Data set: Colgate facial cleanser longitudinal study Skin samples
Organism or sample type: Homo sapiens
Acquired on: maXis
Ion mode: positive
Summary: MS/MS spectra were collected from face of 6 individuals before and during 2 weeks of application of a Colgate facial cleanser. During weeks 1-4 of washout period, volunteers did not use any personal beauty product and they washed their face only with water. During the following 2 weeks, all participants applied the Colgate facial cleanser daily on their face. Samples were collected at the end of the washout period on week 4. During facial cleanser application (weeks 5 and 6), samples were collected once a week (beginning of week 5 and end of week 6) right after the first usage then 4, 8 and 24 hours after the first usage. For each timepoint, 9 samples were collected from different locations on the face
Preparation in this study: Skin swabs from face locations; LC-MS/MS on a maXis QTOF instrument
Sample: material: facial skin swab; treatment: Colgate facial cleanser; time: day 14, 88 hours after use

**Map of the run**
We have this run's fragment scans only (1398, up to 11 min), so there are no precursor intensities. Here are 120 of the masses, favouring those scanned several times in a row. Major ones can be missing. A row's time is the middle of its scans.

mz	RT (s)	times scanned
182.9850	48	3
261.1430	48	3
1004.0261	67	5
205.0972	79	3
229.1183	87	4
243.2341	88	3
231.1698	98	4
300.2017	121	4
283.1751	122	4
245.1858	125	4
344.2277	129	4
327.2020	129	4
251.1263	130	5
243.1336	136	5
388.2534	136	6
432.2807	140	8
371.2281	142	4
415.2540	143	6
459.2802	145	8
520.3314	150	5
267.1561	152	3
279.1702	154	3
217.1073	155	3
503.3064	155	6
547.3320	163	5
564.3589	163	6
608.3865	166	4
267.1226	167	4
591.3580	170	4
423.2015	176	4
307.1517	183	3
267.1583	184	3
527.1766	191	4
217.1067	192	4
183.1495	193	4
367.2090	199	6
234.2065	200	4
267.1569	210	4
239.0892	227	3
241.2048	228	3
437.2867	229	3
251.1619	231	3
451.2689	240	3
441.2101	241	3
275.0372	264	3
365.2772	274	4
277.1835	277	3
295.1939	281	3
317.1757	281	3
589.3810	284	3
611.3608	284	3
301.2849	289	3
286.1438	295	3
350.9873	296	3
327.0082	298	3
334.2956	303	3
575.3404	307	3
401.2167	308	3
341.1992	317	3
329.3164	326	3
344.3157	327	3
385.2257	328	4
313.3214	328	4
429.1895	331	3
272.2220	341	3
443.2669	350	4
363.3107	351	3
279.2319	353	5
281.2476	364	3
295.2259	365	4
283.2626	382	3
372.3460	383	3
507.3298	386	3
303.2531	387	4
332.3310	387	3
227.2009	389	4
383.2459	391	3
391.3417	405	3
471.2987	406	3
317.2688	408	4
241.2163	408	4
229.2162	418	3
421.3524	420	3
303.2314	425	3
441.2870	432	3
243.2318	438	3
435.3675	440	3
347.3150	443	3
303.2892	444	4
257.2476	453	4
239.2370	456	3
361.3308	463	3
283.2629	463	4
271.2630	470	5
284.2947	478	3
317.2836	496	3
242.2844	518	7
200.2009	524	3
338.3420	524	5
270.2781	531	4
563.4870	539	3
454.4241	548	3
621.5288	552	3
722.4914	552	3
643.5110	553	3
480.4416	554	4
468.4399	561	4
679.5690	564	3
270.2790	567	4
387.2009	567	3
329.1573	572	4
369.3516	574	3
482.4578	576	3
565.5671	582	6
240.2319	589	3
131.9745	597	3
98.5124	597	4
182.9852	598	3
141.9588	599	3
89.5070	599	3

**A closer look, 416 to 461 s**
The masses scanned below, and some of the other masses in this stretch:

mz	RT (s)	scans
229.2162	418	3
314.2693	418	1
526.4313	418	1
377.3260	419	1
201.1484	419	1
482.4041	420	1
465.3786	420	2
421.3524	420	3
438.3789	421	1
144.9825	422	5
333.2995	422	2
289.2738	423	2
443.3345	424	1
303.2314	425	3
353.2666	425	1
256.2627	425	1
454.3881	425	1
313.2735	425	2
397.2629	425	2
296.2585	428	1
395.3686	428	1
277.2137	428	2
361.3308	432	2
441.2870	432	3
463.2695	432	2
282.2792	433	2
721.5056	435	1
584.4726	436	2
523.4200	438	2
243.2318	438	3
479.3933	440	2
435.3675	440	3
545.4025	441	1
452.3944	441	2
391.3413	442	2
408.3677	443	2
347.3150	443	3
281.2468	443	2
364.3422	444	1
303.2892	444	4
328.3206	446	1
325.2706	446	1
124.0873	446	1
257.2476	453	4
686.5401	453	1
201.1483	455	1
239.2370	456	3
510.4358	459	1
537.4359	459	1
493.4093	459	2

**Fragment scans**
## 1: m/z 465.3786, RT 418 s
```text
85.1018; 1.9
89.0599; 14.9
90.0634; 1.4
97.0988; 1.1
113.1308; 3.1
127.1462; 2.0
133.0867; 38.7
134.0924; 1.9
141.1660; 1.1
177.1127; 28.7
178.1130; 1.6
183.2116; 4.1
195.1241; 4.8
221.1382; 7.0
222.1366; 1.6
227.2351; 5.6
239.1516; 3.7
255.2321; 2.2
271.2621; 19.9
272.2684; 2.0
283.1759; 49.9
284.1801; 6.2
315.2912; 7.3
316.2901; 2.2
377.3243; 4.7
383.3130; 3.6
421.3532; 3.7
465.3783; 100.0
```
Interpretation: Likely formula C25H52O7 ([M+H]+, ion C25H53O7+). Estimated probability 0.98.
Candidates for C25H52O7 [M+H]+, with the chance of each:
  0.34 CCCCCCCCCCCCCOCCOCCOCCOCCOCCOCCO
  0.13 CC(C)CCCCCCCCCCOCCOCCOCCOCCOCCOCCO
  0.53 other
Peaks:
  183.2116 C13H27+
  195.1241 C8H19O5+
  255.2321 C16H31O2+
  271.2621 C17H35O2+
  283.1759 C12H27O7+
  315.2912 C19H39O3+
  377.3243 C21H45O5+
  383.3130 C23H43O4+
  421.3532 C23H49O6+
  465.3783 precursor

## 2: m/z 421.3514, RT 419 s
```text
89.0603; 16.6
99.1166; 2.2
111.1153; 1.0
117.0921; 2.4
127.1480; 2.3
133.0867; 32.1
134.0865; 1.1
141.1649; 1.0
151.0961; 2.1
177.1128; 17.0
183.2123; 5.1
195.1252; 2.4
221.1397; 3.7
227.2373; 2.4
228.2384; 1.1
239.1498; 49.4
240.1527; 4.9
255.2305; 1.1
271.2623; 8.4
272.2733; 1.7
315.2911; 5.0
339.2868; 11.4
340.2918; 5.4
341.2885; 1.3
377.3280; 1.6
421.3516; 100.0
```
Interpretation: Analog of Laureth-5 (CCCCCCCCCCCCOCCOCCOCCOCCOCCO); mass difference +14.0157, +CH2. Likely C23H48O6, observed as [M+H]+. The formula is firmer than the structure.
Peaks:
  99.1166 C7H15+
  117.0921 C6H13O2+
  127.1480 C9H19+
  141.1649 C10H21+
  151.0961 C6H15O4+
  183.2123 C13H27+
  239.1498 C10H23O6+
  421.3516 precursor

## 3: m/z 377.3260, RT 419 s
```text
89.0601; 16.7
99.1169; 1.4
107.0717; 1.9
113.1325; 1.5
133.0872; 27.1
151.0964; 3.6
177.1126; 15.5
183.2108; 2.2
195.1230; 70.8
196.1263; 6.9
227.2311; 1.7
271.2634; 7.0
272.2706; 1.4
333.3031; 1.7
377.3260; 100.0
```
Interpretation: [M+H]+ of C21H44O5; a weak lead is 2-[2-[2-(2-tridecoxyethoxy)ethoxy]ethoxy]ethanol, CCCCCCCCCCCCCOCCOCCOCCOCCO or something close to it. Estimated probability 0.55. Likely class: Organooxygen compounds.
Peaks:
  151.0964 C6H15O4+
  195.1230 C8H19O5+
  271.2634 C17H35O2+
  377.3260 precursor

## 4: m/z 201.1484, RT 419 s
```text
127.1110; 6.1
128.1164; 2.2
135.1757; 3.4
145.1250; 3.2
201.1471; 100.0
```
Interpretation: Likely formula C11H20O3 ([M+H]+, ion C11H21O3+).

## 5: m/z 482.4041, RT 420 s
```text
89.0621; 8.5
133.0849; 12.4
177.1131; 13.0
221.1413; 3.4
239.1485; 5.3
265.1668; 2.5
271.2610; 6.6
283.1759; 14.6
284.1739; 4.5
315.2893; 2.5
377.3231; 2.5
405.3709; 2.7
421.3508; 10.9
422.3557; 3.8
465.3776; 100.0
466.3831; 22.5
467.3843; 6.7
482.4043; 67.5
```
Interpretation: Appears at about the same time as scan 1, and the two masses fit one molecule, C25H52O7, as [M+H]+ there and [M+NH4]+ here. So this ion is probably C25H56NO7+.
Candidates for C25H52O7 [M+NH4]+, with the chance of each:
  0.33 CCCCCCCCCCCCCOCCOCCOCCOCCOCCOCCO
  0.15 CC(C)CCCCCCCCCCOCCOCCOCCOCCOCCOCCO
  0.52 other
Peaks:
  239.1485 C10H23O6+
  283.1759 C12H27O7+
  421.3508 C23H49O6+
  465.3776 C25H53O7+
  482.4043 precursor

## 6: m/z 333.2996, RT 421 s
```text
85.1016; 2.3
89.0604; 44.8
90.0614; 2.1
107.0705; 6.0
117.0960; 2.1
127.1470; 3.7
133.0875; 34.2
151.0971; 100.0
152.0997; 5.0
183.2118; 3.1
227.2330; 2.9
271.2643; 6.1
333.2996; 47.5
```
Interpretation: [M+H]+ of C19H40O4; a weak lead is 2-[2-(2-tridecoxyethoxy)ethoxy]ethanol, CCCCCCCCCCCCCOCCOCCOCCO or something close to it. Estimated probability 0.51. Likely class: Organooxygen compounds.
Candidates for C19H40O4 [M+H]+, with the chance of each:
  0.41 2-[2-(2-tridecoxyethoxy)ethoxy]ethanol, CCCCCCCCCCCCCOCCOCCOCCO
  0.59 other
Peaks:
  107.0705 C4H11O3+
  151.0971 C6H15O4+
  271.2643 C17H35O2+
  333.2996 precursor

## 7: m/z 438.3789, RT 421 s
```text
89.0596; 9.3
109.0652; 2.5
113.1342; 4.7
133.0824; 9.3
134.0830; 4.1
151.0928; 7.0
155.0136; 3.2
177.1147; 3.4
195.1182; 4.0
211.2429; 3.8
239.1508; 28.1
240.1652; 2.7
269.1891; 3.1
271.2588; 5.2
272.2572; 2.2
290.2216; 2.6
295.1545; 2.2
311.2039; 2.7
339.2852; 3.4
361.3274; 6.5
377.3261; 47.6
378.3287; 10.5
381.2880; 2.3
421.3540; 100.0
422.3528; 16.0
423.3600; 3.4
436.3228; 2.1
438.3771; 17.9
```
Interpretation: Elutes with scan 2, and the two masses fit one molecule, C23H48O6, as [M+H]+ there and [M+NH4]+ here. That would make the ion C23H52NO6+.
Peaks:
  239.1508 C10H23O6+
  377.3261 C21H45O5+
  421.3540 C23H49O6+
  438.3771 precursor

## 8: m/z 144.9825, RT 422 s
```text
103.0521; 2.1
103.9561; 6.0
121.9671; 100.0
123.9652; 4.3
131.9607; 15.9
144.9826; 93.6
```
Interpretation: Tentative composition C5H2N2NaS+. A better scan would help confirm this. Much of the strong signal is not assigned to this ion.

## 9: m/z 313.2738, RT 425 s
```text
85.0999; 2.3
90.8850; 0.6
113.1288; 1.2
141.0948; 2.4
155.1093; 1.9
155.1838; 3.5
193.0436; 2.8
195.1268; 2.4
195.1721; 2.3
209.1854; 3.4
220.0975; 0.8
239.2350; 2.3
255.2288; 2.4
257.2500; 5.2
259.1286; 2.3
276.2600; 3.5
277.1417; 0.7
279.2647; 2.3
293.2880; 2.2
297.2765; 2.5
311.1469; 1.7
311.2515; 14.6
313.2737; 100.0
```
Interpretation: Tentative composition C19H37O3+. A better scan would help confirm this.

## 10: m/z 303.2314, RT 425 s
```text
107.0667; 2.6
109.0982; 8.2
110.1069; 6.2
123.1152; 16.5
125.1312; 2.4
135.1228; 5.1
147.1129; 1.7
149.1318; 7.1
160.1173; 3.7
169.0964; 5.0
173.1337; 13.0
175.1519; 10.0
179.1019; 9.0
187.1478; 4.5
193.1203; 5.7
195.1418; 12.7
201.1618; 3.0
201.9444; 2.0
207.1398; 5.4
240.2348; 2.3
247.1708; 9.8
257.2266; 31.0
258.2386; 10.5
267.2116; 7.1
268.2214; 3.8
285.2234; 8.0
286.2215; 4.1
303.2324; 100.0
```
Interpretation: The ion is C20H31O2+.

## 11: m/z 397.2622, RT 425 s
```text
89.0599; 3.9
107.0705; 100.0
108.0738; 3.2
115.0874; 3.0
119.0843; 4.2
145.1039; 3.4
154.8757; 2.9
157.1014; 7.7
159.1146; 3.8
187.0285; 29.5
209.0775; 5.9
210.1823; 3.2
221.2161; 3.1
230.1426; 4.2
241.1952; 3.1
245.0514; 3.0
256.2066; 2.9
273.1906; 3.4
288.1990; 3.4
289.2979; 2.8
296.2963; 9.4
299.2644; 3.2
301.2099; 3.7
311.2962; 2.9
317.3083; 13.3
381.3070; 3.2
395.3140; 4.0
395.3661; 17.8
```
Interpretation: Tentative composition C19H41O6S+. A better scan would help confirm this. Estimated probability 0.80.
Candidates for C19H40O6S [M+H]+, with the chance of each:
  0.11 CCCCCCCCCCCC(CCS(=O)(=O)O)COCCOCCO
  0.89 other
Peaks:
  107.0705 C4H11O3+
  157.1014 C12H13+
  187.0285 C4H11O6S+

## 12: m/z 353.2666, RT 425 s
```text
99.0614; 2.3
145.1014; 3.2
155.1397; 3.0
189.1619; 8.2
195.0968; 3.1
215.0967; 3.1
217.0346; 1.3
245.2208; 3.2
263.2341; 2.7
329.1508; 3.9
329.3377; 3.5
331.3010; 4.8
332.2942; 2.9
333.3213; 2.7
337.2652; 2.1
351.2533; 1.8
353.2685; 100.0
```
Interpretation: The ion is C19H38NaO4+. Another ion of the same compound would help confirm this.

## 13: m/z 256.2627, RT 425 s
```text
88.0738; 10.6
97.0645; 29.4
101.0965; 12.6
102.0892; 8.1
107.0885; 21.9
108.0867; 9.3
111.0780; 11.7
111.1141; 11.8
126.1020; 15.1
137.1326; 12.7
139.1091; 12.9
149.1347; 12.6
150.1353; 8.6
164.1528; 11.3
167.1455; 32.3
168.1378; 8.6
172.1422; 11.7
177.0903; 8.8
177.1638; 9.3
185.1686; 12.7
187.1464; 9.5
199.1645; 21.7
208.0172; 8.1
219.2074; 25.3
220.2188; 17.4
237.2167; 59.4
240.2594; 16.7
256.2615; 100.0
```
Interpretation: Tentative composition C16H34NO+. Much of the strong signal is not assigned to this ion.

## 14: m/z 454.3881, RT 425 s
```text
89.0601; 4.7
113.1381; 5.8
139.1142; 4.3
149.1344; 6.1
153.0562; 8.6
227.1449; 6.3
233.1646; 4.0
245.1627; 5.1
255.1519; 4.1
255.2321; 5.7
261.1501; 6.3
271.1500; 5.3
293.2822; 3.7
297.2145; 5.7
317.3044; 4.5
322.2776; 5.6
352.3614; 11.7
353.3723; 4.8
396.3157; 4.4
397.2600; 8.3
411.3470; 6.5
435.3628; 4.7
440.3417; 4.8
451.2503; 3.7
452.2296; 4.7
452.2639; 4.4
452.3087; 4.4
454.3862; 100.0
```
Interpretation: Tentative composition C27H52NO4+.

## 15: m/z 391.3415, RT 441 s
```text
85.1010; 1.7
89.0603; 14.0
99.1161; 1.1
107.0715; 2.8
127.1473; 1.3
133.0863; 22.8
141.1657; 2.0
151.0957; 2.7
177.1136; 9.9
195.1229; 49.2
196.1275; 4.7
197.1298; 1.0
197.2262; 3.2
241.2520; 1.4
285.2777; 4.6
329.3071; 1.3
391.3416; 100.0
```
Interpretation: The ion is C22H47O5+. Estimated probability 1.00. Likely class: Organooxygen compounds.
Peaks:
  107.0715 C4H11O3+
  151.0957 C6H15O4+
  195.1229 C8H19O5+
  197.2262 C14H29+
  285.2777 C18H37O2+
  391.3416 precursor

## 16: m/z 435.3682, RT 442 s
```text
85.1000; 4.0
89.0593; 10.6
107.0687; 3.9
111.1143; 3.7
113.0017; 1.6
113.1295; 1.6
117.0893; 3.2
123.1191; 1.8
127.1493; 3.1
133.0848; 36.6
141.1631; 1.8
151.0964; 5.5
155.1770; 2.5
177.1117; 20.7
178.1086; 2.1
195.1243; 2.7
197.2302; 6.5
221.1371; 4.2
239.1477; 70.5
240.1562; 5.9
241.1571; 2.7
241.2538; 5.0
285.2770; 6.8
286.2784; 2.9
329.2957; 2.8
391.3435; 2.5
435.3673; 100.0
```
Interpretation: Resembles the [M+H]+ spectrum of Laureth-5 (CCCCCCCCCCCCOCCOCCOCCOCCOCCO, m/z 407.3367); the precursor differs by +C2H4. Likely C24H50O6, observed as [M+H]+. Most simply C2H4 more (chain two carbons longer, or two methyls), position undetermined. The scaffold is a hypothesis.
Peaks:
  85.1000 C6H13+
  127.1493 C9H19+
  141.1631 C10H21+
  151.0964 C6H15O4+
  195.1243 C8H19O5+
  239.1477 C10H23O6+
  435.3673 precursor

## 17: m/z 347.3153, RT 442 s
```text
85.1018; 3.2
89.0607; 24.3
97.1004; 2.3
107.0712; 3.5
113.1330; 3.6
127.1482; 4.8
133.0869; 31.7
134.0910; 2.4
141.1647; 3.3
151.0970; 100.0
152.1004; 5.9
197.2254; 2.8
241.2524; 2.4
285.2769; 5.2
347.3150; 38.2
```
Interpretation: The ion is C20H43O4+. Estimated probability 1.00. Likely class: Organooxygen compounds.
Peaks:
  127.1482 C9H19+
  151.0970 C6H15O4+
  285.2769 C18H37O2+
  347.3150 precursor

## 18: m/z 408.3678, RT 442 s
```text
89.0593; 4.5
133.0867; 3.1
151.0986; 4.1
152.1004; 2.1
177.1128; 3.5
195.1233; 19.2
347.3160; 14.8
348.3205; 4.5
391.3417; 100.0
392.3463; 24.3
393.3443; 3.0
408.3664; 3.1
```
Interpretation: [M+NH4]+ of C22H46O5; a weak lead is 2-[2-[2-(2-tetradecoxyethoxy)ethoxy]ethoxy]ethanol, CCCCCCCCCCCCCCOCCOCCOCCOCCO or something close to it. Estimated probability 0.62. Likely class: Organooxygen compounds.
Peaks:
  195.1233 C8H19O5+
  347.3160 C20H43O4+
  391.3417 C22H47O5+
  408.3664 precursor

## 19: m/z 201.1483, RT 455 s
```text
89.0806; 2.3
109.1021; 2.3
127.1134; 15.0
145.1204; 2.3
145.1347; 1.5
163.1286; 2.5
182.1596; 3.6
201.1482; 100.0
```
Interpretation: Tentative composition C11H21O3+. A better scan would help confirm this.

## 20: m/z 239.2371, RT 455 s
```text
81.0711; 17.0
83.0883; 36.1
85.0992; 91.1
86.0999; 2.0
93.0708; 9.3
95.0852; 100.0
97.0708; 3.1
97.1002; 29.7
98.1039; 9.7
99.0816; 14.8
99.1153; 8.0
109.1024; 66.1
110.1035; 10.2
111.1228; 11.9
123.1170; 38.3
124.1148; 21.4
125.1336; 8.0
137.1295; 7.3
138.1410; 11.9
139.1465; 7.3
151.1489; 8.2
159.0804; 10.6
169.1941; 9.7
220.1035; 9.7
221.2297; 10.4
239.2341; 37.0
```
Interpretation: The ion is C16H31O+. Estimated probability 1.00. Likely class: Fatty Acyls.
Peaks:
  81.0711 C6H9+
  93.0708 C7H9+
  95.0852 C7H11+
  97.1002 C7H13+
  99.0816 C6H11O+
  109.1024 C8H13+
  123.1170 C9H15+
  125.1336 C9H17+
  151.1489 C11H19+
  169.1941 C12H25+

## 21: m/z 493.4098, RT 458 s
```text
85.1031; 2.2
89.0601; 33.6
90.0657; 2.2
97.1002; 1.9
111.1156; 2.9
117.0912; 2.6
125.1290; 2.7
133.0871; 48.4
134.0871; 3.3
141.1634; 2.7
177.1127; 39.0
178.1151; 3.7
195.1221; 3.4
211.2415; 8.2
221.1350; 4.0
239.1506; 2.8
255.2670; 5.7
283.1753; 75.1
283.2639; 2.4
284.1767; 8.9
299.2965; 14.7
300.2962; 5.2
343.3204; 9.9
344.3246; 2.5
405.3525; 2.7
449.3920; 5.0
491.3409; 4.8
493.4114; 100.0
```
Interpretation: Likely formula C27H56O7 ([M+H]+, ion C27H57O7+). Estimated probability 0.99. Likely class: Organooxygen compounds.
Candidates for C27H56O7 [M+H]+, with the chance of each:
  0.45 CCCCCCCCCCCCCCCOCCOCCOCCOCCOCCOCCO
  0.04 CC(C)CCCC(C)CCCC(C)CCOCCOCCOCCOCCOCCOCCO
  0.51 other
Peaks:
  195.1221 C8H19O5+
  211.2415 C15H31+
  255.2670 C17H35O+
  283.1753 C12H27O7+
  299.2965 C19H39O2+
  343.3204 C21H43O3+
  493.4114 precursor

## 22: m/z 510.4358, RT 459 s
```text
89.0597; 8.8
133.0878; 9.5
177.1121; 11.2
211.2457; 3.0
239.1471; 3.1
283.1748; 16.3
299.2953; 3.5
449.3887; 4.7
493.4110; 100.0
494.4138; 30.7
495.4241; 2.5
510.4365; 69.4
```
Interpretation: Elutes with scan 21, and together they fit one molecule, C27H56O7, as [M+H]+ there and [M+NH4]+ here. [M+NH4]+ of C27H56O7; a weak lead is CCCCCCCCCCCCCCCOCCOCCOCCOCCOCCOCCO or something close to it. Estimated probability 0.63. Likely class: Organooxygen compounds.
Peaks:
  283.1748 C12H27O7+
  493.4110 C27H57O7+
  510.4365 precursor

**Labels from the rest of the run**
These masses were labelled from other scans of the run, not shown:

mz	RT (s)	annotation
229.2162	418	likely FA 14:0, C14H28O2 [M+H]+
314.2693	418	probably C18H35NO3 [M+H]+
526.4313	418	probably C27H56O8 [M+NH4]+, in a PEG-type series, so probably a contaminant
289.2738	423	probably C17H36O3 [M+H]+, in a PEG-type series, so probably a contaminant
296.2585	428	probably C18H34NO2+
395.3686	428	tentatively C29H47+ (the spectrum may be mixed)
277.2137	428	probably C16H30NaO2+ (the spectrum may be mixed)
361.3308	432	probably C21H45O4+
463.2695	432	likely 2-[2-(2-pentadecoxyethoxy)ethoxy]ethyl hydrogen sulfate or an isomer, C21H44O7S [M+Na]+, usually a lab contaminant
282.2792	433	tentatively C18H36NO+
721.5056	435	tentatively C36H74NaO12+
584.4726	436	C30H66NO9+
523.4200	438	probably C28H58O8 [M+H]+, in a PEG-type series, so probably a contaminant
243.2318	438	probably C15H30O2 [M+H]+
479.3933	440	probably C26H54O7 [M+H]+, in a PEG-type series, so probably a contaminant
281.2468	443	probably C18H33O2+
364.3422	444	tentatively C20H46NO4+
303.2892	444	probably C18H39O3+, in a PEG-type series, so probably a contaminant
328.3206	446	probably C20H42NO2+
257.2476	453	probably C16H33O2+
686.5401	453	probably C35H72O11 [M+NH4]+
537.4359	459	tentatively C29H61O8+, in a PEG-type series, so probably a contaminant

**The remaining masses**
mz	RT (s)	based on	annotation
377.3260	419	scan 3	tentatively 2-[2-[2-(2-tridecoxyethoxy)ethoxy]ethoxy]ethanol or an isomer, C21H44O5 [M+H]+, usually a lab contaminant
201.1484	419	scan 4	probably C11H20O3 [M+H]+
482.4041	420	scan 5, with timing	probably [M+NH4]+ of the molecule that gives 465.3786 (C25H52O7), in a PEG-type series, so probably a contaminant
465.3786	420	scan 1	probably C25H52O7 [M+H]+, in a PEG-type series, so probably a contaminant
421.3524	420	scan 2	probably C23H48O6 [M+H]+, in a PEG-type series, so probably a contaminant
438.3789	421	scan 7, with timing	probably [M+NH4]+ of the molecule that gives 421.3524 (C23H48O6), in a PEG-type series, so probably a contaminant
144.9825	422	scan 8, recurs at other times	tentatively C5H2N2NaS+ (the spectrum may be mixed) (perhaps background, or a peak's tail)
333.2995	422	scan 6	tentatively 2-[2-(2-tridecoxyethoxy)ethoxy]ethanol or an isomer, C19H40O4 [M+H]+, usually a lab contaminant
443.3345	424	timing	probably [M+Na]+ of the molecule that gives 421.3524 (C23H48O6), in a PEG-type series, so probably a contaminant
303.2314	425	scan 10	probably C20H31O2+
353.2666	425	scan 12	probably C19H38NaO4+
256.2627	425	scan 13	tentatively C16H34NO+ (the spectrum may be mixed)
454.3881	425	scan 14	tentatively C27H52NO4+
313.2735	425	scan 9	tentatively C19H37O3+
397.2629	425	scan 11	tentatively C19H41O6S+
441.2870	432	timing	probably [M+H]+ of the molecule that gives 463.2695 (C21H44O7S), usually a lab contaminant
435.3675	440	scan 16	probably C24H50O6 [M+H]+, in a PEG-type series, so probably a contaminant
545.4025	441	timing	probably [M+Na]+ of the molecule that gives 523.4200 (C28H58O8), in a PEG-type series, so probably a contaminant
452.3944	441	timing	probably [M+NH4]+ of the molecule that gives 435.3675 (C24H50O6), in a PEG-type series, so probably a contaminant
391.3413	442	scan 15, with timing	probably [M+H]+ of the molecule that gives 408.3677 (C22H46O5), usually a lab contaminant
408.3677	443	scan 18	tentatively 2-[2-[2-(2-tetradecoxyethoxy)ethoxy]ethoxy]ethanol or an isomer, C22H46O5 [M+NH4]+, usually a lab contaminant
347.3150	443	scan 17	C20H43O4+, in a PEG-type series, so probably a contaminant
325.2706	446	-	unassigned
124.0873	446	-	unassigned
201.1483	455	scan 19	tentatively C11H21O3+
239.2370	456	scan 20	C16H31O+
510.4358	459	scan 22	tentatively CCCCCCCCCCCCCCCOCCOCCOCCOCCOCCOCCO or an isomer, C27H56O7 [M+NH4]+, usually a lab contaminant
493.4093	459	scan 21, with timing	probably [M+H]+ of the molecule that gives 510.4358 (tentatively CCCCCCCCCCCCCCCOCCOCCOCCOCCOCCOCCO or an isomer), usually a lab contaminant

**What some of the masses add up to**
- At 420 s, 2 masses probably come from one molecule, C25H52O7, in a PEG-type series, so probably a contaminant: 465.3786 [M+H]+ and 482.4041 [M+NH4]+.
- At 420 s, 3 masses probably come from one molecule, C23H48O6, in a PEG-type series, so probably a contaminant: 421.3524 [M+H]+, 443.3345 [M+Na]+ and 438.3789 [M+NH4]+.
- At 432 s, 2 masses probably come from one molecule, likely 2-[2-(2-pentadecoxyethoxy)ethoxy]ethyl hydrogen sulfate or an isomer (C21H44O7S), usually a lab contaminant: 463.2695 [M+Na]+ and 441.2870 [M+H]+.
- At 438 s, 2 masses probably come from one molecule, C28H58O8, in a PEG-type series, so probably a contaminant: 523.4200 [M+H]+ and 545.4025 [M+Na]+.
- At 440 s, 2 masses probably come from one molecule, C24H50O6, in a PEG-type series, so probably a contaminant: 435.3675 [M+H]+ and 452.3944 [M+NH4]+.
- At 443 s, 2 masses probably come from one molecule, tentatively 2-[2-[2-(2-tetradecoxyethoxy)ethoxy]ethoxy]ethanol or an isomer (C22H46O5), usually a lab contaminant: 408.3677 [M+NH4]+ and 391.3413 [M+H]+.
- At 459 s, 2 masses probably come from one molecule, tentatively CCCCCCCCCCCCCCCOCCOCCOCCOCCOCCOCCO or an isomer (C27H56O7), usually a lab contaminant: 510.4358 [M+NH4]+ and 493.4093 [M+H]+.